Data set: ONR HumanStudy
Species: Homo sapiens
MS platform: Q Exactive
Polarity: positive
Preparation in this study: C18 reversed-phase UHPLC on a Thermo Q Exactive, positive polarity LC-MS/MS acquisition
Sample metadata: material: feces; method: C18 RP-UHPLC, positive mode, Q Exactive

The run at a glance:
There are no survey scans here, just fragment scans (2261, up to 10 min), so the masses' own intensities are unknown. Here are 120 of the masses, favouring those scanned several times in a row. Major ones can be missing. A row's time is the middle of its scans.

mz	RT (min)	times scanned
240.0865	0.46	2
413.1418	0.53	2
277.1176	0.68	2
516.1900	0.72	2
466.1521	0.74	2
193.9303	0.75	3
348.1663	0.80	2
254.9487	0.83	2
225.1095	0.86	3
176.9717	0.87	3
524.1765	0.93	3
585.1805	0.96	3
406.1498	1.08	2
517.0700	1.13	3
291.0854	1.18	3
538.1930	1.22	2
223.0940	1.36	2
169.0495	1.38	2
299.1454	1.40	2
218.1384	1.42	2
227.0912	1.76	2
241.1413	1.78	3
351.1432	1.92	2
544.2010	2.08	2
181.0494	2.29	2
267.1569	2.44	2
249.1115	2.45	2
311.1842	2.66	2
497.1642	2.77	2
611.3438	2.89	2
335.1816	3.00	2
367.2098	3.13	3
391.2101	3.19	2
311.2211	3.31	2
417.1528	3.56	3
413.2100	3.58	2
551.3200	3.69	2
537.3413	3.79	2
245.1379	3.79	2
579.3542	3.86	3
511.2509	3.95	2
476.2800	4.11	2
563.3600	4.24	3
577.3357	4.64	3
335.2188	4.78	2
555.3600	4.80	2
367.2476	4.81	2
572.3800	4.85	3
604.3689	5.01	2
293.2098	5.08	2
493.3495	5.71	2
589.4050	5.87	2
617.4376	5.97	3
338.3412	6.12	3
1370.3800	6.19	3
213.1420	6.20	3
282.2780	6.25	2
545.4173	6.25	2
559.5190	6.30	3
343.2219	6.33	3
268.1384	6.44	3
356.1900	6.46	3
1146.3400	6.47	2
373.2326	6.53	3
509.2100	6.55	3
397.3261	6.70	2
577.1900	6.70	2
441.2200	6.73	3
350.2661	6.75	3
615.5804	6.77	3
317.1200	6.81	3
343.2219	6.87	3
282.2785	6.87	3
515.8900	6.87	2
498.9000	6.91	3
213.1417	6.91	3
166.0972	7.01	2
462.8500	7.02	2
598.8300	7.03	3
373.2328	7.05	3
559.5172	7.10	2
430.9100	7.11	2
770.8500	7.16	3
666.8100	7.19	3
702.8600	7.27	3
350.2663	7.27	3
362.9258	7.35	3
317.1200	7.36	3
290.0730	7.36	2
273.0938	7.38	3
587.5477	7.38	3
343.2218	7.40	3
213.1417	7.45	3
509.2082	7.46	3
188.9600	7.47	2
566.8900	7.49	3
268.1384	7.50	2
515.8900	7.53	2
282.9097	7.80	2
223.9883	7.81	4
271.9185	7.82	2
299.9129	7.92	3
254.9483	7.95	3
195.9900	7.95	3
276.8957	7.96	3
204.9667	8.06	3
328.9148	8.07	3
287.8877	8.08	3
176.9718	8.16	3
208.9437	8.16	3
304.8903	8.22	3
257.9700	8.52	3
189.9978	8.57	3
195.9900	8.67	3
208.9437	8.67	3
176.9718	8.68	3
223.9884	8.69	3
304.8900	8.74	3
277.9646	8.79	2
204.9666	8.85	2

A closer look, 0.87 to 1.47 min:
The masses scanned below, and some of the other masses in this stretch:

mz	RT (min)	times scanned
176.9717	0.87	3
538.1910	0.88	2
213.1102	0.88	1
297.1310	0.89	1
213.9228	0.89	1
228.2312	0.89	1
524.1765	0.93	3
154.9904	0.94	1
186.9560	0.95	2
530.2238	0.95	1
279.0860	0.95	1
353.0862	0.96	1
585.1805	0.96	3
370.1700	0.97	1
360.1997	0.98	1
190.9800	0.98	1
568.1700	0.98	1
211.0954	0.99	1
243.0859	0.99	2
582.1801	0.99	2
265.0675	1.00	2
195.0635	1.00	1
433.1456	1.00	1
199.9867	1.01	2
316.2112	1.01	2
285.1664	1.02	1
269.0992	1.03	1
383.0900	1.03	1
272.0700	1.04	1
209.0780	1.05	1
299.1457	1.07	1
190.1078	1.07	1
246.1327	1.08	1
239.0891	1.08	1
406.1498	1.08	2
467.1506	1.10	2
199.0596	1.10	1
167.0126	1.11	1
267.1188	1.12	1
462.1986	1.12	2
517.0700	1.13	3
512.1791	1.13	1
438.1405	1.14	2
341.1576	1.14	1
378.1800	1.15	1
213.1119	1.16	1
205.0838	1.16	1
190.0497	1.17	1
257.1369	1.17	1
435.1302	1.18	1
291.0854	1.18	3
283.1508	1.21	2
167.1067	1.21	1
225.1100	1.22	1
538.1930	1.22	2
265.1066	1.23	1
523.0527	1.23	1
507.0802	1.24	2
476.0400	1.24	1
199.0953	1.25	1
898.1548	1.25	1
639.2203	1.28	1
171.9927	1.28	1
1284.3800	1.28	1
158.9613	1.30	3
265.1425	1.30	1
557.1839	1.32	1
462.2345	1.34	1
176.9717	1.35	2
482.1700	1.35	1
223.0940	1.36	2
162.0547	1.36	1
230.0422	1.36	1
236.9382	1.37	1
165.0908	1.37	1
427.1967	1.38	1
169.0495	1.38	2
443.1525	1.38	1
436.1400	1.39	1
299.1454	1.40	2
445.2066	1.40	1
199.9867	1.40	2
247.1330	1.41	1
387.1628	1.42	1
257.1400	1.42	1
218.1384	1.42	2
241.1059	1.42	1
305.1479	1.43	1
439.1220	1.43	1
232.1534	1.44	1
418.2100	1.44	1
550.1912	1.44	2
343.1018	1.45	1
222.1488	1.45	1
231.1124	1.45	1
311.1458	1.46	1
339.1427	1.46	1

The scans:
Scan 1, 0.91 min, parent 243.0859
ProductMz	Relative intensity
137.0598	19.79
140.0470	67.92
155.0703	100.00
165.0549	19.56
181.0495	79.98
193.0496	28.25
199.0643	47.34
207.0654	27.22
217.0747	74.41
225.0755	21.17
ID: [M+H]+ of C11H14O6; best candidate, uncertain: 2,3-dihydroxy-1-(4-hydroxy-3,5-dimethoxyphenyl)propan-1-one, COc1cc(C(=O)C(O)CO)cc(OC)c1O. (p = 0.56).
Structure candidates for C11H14O6 [M+H]+, most likely first:
2,3-dihydroxy-1-(4-hydroxy-3,5-dimethoxyphenyl)propan-1-one, COc1cc(C(=O)C(O)CO)cc(OC)c1O, p=56%
methyl 2-hydroxy-2-(4-hydroxy-3,5-dimethoxyphenyl)acetate, COC(=O)C(O)c1cc(OC)c(O)c(OC)c1, p=4%
syringylglycerol, COc1cc(C(=O)OCCO)cc(OC)c1O, p=3%
other, p=37%
Peaks:
225.0755 C11H13O5+ (H2O lost)
207.0654 C11H11O4+ (2 H2O lost)
193.0496 C10H9O4+
181.0495 C9H9O4+ (C2H6O2 lost)
165.0549 C9H9O3+ (C2H6O3 lost)
155.0703 C8H11O3+ (C3H4O3 lost)
137.0598 C8H9O2+

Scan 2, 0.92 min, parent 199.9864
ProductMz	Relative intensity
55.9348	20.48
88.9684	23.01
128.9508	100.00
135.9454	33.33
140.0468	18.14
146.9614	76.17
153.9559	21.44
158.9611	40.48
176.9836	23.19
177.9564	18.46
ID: Reads as inorganic or metal-containing ion. (p = 0.80)

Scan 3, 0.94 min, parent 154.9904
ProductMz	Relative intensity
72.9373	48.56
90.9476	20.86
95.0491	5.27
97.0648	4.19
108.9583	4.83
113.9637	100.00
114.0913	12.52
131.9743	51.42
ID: Reads as inorganic or metal-containing ion. (p = 0.80)

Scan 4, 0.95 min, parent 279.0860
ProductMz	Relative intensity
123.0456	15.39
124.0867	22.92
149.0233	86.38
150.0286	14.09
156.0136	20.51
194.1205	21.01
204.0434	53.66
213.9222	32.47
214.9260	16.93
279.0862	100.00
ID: Formula: undetermined. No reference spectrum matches.

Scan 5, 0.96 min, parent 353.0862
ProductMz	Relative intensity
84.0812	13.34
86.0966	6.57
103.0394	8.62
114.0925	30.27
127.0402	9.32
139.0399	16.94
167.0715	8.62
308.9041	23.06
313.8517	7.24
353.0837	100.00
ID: Low-mass fragments fit 114.0925 C6H12NO+, 103.0394 C4H7O3+, 86.0966 C5H12N+, 84.0812 C5H10N+. Commonly read as 86.0966 (leucine or isoleucine immonium), 84.0812 (lysine or pipecolate immonium), though other structures fit. Formula: undetermined. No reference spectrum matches.

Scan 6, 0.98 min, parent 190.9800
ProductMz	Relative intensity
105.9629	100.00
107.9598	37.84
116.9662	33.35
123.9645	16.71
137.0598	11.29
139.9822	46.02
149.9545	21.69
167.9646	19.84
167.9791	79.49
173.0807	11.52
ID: Reads as inorganic or metal-containing ion. (p = 0.80)

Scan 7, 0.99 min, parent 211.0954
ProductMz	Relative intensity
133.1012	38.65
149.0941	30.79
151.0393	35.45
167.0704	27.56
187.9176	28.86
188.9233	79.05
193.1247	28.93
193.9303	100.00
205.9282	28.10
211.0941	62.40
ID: Low-mass fragments fit 133.1012 C10H13+. Formula: undetermined. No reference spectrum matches.

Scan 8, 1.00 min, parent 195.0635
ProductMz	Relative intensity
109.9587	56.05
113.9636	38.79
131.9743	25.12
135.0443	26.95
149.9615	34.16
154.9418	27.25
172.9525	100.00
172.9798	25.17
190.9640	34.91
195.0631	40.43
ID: Ion formula probably C10H11O4+. This scan alone may not settle the call. Much of the strong signal is not assigned to this ion.

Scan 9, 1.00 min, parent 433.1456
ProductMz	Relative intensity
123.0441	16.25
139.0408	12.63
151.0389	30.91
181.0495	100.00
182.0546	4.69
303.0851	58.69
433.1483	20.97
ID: Ion formula probably C22H25O9+. (p = 0.88).
Peaks:
433.1483 precursor
303.0851 C16H15O6+
181.0495 C9H9O4+
151.0389 C8H7O3+
123.0441 C7H7O2+

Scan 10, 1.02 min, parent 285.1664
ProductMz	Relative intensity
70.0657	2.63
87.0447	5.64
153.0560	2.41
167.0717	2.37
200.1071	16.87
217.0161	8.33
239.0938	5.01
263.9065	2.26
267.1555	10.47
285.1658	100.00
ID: Losses from the precursor: H2O to 267.1555. Low-mass fragments fit 87.0447 C4H7O2+, 70.0657 C4H8N+. Commonly read as 70.0657 (proline immonium), though other structures fit. Formula: undetermined. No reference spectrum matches.

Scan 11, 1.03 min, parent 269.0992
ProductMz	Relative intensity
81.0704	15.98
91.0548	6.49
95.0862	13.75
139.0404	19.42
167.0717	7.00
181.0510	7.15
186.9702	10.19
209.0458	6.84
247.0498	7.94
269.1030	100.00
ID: Low-mass fragments fit 95.0862 C7H11+, 91.0548 C7H7+, 81.0704 C6H9+. Commonly read as 91.0548 (benzyl or tropylium), though other structures fit. Formula: undetermined. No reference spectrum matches.

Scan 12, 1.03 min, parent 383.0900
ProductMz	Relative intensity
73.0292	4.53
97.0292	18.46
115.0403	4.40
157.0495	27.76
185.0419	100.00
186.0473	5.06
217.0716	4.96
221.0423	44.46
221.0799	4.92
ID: Low-mass fragments fit 97.0292 C5H5O2+. Ranked ion formulas (unconfirmed): C16H19N2O7S+ 0.44. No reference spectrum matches.

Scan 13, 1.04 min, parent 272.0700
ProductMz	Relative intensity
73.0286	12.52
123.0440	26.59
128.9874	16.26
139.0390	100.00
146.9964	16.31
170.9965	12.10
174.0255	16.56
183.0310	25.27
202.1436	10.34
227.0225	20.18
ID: Low-mass fragments fit 73.0286 C3H5O2+. Ranked ion formulas (unconfirmed): C10H14N3O4S+ 0.42. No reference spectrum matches.

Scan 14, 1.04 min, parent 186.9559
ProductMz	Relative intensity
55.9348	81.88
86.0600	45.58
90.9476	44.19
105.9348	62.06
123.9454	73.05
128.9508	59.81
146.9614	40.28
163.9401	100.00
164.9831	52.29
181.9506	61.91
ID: Reads as inorganic or metal-containing ion. (p = 0.80)

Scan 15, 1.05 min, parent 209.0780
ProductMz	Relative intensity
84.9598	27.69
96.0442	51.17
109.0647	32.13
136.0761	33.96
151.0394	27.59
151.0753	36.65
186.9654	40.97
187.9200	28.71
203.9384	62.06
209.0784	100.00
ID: Ion formula probably C9H14NaO4+. May be an in-source fragment. Much of the strong signal is not assigned to this ion.

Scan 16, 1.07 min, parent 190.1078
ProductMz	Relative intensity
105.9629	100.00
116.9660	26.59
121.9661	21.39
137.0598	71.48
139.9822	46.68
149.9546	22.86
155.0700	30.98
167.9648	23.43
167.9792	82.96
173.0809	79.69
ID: C8H16NO4+; most likely C8H12O4 as [M+NH4]+. No structure assigned. Much of the strong signal is not assigned to this ion.

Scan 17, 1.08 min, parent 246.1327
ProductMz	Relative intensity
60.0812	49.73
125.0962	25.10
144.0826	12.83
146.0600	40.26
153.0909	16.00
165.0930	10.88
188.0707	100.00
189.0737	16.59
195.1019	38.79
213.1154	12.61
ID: Ion formula probably C11H20NO5+. This scan alone may not settle the call.

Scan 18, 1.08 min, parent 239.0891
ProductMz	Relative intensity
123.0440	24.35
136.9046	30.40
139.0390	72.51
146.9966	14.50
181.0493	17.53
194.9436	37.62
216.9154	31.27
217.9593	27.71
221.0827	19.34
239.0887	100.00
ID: Formula: undetermined. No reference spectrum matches.

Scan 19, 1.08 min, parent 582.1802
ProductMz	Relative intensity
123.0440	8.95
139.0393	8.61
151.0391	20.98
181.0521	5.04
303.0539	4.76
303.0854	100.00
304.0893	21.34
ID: Ranked ion formulas (unconfirmed): C26H32NO14+ 0.50. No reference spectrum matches.

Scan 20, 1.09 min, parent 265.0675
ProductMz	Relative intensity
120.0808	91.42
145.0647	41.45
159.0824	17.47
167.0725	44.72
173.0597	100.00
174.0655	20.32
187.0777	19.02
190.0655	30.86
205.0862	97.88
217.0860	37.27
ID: Appears at about the same time as scan 1, and the two masses fit one molecule, C11H14O6, as [M+H]+ there and [M+Na]+ here. From this scan alone: Formula: undetermined. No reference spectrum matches.

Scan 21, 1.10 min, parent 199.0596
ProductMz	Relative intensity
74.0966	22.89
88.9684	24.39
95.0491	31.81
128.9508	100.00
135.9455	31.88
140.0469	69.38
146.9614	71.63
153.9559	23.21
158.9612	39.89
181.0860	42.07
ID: C9H11O5+; most likely C9H10O5 as [M+H]+. No structure assigned. Much of the strong signal is not assigned to this ion.

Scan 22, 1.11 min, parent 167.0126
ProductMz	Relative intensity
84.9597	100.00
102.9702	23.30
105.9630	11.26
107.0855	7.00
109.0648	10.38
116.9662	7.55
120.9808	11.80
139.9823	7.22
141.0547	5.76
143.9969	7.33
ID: Reads as inorganic or metal-containing ion. This scan alone may not settle the call. (p = 0.78)

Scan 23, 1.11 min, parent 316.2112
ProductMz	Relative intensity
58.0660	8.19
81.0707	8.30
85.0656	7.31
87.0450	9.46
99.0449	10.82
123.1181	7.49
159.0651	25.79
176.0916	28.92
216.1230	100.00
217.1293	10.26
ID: Ranked ion formulas (unconfirmed): C16H30NO5+ 0.71. Top candidate: [M+H]+ of C16H29NO5. Assuming C16H30NO5+: assigned ions: 216.1230 C10H18NO4+, 176.0916 C7H14NO4+, 159.0651 C7H11O4+, 123.1181 C9H15+, 99.0449 C5H7O2+, 87.0450 C4H7O2+, 85.0656 C5H9O+, 81.0707 C6H9+, 58.0660 C3H8N+. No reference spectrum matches.

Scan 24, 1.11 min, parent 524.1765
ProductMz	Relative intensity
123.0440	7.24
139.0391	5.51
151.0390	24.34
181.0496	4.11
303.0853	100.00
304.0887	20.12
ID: C24H30NO12+; most likely C24H26O12 as [M+NH4]+. No structure assigned. (p = 0.90).
Peaks:
303.0853 C16H15O6+
181.0496 C9H9O4+
151.0390 C8H7O3+
139.0391 C7H7O3+
123.0440 C7H7O2+

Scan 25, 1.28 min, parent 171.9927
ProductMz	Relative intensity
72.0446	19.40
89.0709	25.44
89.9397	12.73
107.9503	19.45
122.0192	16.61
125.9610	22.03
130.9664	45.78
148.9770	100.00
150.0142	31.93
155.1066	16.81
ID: Reads as inorganic or metal-containing ion. This scan alone may not settle the call. (p = 0.78)

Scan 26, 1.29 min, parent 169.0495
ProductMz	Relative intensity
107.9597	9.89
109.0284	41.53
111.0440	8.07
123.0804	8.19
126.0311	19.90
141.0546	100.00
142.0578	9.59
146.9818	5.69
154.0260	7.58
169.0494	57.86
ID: C8H9O4+; most likely C8H8O4 as [M+H]+. No structure assigned. (p = 0.81).
Peaks:
169.0494 precursor
141.0546 C7H9O3+ (CO lost)
111.0440 C6H7O2+ (C2H2O2 lost)
109.0284 C6H5O2+ (C2H4O2 lost)

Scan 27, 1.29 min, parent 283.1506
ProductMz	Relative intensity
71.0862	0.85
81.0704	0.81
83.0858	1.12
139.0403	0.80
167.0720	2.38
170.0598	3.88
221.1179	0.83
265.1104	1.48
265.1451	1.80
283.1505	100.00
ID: Low-mass fragments fit 83.0858 C6H11+, 81.0704 C6H9+, 71.0862 C5H11+. Formula: undetermined. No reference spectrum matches.

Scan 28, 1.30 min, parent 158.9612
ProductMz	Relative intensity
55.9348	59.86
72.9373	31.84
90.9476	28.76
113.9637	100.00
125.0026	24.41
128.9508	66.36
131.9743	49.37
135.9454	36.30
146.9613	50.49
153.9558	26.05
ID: Reads as inorganic or metal-containing ion. (p = 0.80)

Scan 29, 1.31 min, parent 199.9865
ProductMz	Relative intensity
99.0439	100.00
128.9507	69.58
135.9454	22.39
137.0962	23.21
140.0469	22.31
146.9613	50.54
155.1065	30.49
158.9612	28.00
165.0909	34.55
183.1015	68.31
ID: Likely iron adduct ion: FeC5H8N2O3+. (p = 0.96)

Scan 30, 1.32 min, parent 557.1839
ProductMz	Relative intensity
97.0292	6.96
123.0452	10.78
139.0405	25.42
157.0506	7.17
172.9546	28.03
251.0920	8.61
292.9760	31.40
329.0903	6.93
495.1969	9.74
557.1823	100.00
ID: Low-mass fragments fit 123.0452 C7H7O2+, 97.0292 C5H5O2+. Formula: undetermined. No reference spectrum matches.

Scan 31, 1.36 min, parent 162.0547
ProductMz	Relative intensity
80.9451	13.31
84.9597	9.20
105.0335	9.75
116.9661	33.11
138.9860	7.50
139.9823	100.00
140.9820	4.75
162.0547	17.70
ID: Composition C9H8NO2+; not identified further. This scan alone may not settle the call. Much of the strong signal is not assigned to this ion.

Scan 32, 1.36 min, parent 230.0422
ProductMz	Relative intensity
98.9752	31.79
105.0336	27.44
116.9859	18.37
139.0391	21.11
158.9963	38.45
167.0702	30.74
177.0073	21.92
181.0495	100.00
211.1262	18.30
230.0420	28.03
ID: Formula: undetermined. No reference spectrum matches.

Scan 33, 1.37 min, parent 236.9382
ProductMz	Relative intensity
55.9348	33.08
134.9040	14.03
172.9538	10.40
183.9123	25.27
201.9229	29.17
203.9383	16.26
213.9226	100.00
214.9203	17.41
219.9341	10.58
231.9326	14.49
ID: Reads as inorganic or metal-containing ion. (p = 0.80)

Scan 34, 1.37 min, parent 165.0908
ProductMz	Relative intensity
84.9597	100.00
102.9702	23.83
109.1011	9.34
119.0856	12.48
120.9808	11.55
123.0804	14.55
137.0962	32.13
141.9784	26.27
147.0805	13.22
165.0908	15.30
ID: Composition C10H13O2+; not identified further. May be an in-source fragment. Much of the strong signal is not assigned to this ion.

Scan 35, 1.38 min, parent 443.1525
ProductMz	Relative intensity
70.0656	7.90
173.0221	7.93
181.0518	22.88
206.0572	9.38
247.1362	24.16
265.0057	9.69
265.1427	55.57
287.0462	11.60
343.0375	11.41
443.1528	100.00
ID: Low-mass fragments fit 70.0656 C4H8N+. Formula: undetermined. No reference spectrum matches.

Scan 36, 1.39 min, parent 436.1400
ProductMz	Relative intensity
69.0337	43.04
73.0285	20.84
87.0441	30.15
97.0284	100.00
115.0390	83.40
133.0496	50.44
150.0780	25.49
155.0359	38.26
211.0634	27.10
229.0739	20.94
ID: Low-mass fragments fit 115.0390 C5H7O3+, 87.0441 C4H7O2+, 73.0285 C3H5O2+. Ranked ion formulas (unconfirmed): C24H22NO7+ 0.33. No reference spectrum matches.

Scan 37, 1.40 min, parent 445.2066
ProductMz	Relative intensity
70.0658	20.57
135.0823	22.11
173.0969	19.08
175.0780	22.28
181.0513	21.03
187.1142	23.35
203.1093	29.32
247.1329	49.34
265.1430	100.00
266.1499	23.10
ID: Losses from the precursor: C6H12O6 to 265.1430. Low-mass fragments fit 70.0658 C4H8N+. Commonly read as 70.0658 (proline immonium), though other structures fit. Formula: undetermined. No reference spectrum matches.

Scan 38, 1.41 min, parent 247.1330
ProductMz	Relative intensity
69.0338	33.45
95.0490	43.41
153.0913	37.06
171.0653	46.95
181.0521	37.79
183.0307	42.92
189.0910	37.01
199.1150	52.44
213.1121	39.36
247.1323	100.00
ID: Formula: undetermined. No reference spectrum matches.

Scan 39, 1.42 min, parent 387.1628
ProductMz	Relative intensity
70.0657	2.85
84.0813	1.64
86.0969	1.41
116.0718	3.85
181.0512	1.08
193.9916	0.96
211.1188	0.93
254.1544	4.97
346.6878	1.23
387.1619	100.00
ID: Low-mass fragments fit 116.0718 C5H10NO2+, 86.0969 C5H12N+, 84.0813 C5H10N+, 70.0657 C4H8N+. Commonly read as 86.0969 (leucine or isoleucine immonium), 84.0813 (lysine or pipecolate immonium), 70.0657 (proline immonium), though other structures fit. Formula: undetermined. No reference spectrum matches.

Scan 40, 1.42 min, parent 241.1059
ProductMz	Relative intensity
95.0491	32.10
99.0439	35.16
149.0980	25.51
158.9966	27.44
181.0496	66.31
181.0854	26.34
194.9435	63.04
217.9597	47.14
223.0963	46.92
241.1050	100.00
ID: Ion formula probably C12H17O5+. (p = 0.60).
Peaks:
241.1050 precursor
223.0963 C12H15O4+ (H2O lost)
181.0854 C10H13O3+ (C2H4O2 lost)
181.0496 C9H9O4+ (C3H8O lost)
99.0439 C5H7O2+
95.0491 C6H7O+

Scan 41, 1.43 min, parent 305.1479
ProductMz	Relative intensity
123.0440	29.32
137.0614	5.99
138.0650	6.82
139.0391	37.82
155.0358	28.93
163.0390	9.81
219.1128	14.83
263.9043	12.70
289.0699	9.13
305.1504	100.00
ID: Formula: undetermined. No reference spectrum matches.

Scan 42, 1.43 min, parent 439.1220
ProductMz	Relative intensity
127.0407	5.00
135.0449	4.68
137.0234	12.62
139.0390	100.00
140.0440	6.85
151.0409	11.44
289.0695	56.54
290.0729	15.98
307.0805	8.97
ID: Ranked ion formulas (unconfirmed): C14H24N4O10P+ 0.09. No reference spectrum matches. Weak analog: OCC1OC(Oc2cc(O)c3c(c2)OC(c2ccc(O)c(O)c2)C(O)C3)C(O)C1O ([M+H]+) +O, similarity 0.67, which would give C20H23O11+.

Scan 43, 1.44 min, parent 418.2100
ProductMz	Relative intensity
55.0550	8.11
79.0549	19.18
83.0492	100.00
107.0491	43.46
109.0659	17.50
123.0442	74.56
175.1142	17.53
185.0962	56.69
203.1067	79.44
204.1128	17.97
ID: Low-mass fragments fit 109.0659 C7H9O+, 79.0549 C6H7+, 55.0550 C4H7+. Formula: undetermined. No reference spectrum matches.

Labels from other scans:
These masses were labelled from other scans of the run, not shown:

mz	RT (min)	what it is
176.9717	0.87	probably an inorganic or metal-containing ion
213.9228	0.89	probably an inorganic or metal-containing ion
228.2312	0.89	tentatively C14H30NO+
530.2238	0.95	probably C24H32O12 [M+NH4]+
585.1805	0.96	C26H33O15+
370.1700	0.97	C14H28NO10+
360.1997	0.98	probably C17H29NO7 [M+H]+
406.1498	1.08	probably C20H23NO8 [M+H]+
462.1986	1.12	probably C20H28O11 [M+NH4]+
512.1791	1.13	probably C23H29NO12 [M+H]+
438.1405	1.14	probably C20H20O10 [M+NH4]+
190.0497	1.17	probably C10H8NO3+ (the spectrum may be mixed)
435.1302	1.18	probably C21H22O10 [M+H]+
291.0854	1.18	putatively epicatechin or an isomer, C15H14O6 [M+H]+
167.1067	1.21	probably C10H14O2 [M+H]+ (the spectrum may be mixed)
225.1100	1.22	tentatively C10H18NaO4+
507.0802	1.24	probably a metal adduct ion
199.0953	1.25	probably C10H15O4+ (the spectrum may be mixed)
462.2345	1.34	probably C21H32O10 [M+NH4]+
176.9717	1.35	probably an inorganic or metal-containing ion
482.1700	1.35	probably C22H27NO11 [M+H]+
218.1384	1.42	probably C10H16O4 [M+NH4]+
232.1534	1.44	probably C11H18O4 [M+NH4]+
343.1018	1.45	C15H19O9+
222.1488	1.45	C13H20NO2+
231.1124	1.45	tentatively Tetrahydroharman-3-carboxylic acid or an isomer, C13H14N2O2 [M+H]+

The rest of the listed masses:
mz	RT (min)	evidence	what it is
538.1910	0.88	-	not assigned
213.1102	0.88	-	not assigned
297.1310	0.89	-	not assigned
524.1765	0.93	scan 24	probably C24H26O12 [M+NH4]+
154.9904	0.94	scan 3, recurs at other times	probably an inorganic or metal-containing ion (perhaps background, or a peak's tail)
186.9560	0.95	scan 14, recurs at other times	probably an inorganic or metal-containing ion (perhaps background, or a peak's tail)
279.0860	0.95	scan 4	not assigned
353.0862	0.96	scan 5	not assigned
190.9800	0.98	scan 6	probably an inorganic or metal-containing ion
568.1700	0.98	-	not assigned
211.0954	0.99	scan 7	not assigned
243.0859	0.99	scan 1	tentatively 2,3-dihydroxy-1-(4-hydroxy-3,5-dimethoxyphenyl)propan-1-one, C11H14O6 [M+H]+
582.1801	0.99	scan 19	not assigned
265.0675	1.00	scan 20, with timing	probably [M+Na]+ of the molecule that gives 243.0859 (C11H14O6)
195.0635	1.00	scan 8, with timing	tentatively C10H11O4+ (the spectrum may be mixed), though it may just be [M+Na]+ of the molecule that gives 190.1078 (C8H12O4)
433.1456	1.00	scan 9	tentatively C22H25O9+
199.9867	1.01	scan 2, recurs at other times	probably an inorganic or metal-containing ion (perhaps background, or a peak's tail)
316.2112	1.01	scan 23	not assigned
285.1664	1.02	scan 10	not assigned
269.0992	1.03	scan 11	not assigned
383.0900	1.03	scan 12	not assigned
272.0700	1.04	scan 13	not assigned
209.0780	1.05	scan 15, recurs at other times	tentatively C9H14NaO4+ (the spectrum may be mixed) (perhaps background, or a peak's tail)
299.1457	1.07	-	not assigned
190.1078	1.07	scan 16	probably C8H12O4 [M+NH4]+ (the spectrum may be mixed)
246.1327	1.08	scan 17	tentatively C11H20NO5+
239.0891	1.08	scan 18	not assigned
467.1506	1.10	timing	probably [M+Na]+ of the molecule that gives 462.1986 (C20H28O11)
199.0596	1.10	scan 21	probably C9H10O5 [M+H]+ (the spectrum may be mixed)
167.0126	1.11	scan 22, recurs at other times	probably an inorganic or metal-containing ion (perhaps background, or a peak's tail)
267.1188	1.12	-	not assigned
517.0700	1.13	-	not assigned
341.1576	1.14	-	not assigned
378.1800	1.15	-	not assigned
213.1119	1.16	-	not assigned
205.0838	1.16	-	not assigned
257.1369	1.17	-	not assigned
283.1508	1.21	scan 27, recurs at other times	not assigned (perhaps background, or a peak's tail)
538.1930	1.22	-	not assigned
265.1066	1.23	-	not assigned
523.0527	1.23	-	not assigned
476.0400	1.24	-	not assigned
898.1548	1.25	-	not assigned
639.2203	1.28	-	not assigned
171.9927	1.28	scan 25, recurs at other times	probably an inorganic or metal-containing ion (perhaps background, or a peak's tail)
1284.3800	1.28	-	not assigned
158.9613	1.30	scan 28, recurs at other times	probably an inorganic or metal-containing ion (perhaps background, or a peak's tail)
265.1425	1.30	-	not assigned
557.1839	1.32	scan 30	not assigned
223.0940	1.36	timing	probably [M+Na]+ of the molecule that gives 218.1384 (C10H16O4)
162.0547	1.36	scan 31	probably C9H8NO2+ (the spectrum may be mixed)
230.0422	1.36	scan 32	not assigned
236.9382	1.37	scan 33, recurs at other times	probably an inorganic or metal-containing ion (perhaps background, or a peak's tail)
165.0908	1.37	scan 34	probably C10H13O2+ (the spectrum may be mixed)
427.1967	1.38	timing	probably [M+H-H2O]+ of the molecule that gives 462.2345 (C21H32O10)
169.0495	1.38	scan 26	probably C8H8O4 [M+H]+
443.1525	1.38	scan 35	not assigned
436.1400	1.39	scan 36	not assigned
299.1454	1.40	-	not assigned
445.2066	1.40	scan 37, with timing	probably [M+H]+ of the molecule that gives 462.2345 (C21H32O10)
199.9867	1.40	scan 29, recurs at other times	probably an iron adduct ion (perhaps background, or a peak's tail)
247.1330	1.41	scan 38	not assigned
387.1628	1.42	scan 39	not assigned
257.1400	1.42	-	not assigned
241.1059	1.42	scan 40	tentatively C12H17O5+
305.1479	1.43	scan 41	not assigned
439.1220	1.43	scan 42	not assigned
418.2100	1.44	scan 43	not assigned
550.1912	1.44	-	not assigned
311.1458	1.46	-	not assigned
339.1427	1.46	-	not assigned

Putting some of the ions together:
- At 0.99 min, 2 masses probably come from one molecule, tentatively 2,3-dihydroxy-1-(4-hydroxy-3,5-dimethoxyphenyl)propan-1-one (C11H14O6): 243.0859 [M+H]+ and 265.0675 [M+Na]+.
- At 1.12 min, 2 masses probably come from one molecule, C20H28O11: 462.1986 [M+NH4]+ and 467.1506 [M+Na]+.
- At 1.34 min, 3 masses probably come from one molecule, C21H32O10: 462.2345 [M+NH4]+, 445.2066 [M+H]+ and 427.1967 [M+H-H2O]+.
- At 1.42 min, 2 masses probably come from one molecule, C10H16O4: 218.1384 [M+NH4]+ and 223.0940 [M+Na]+.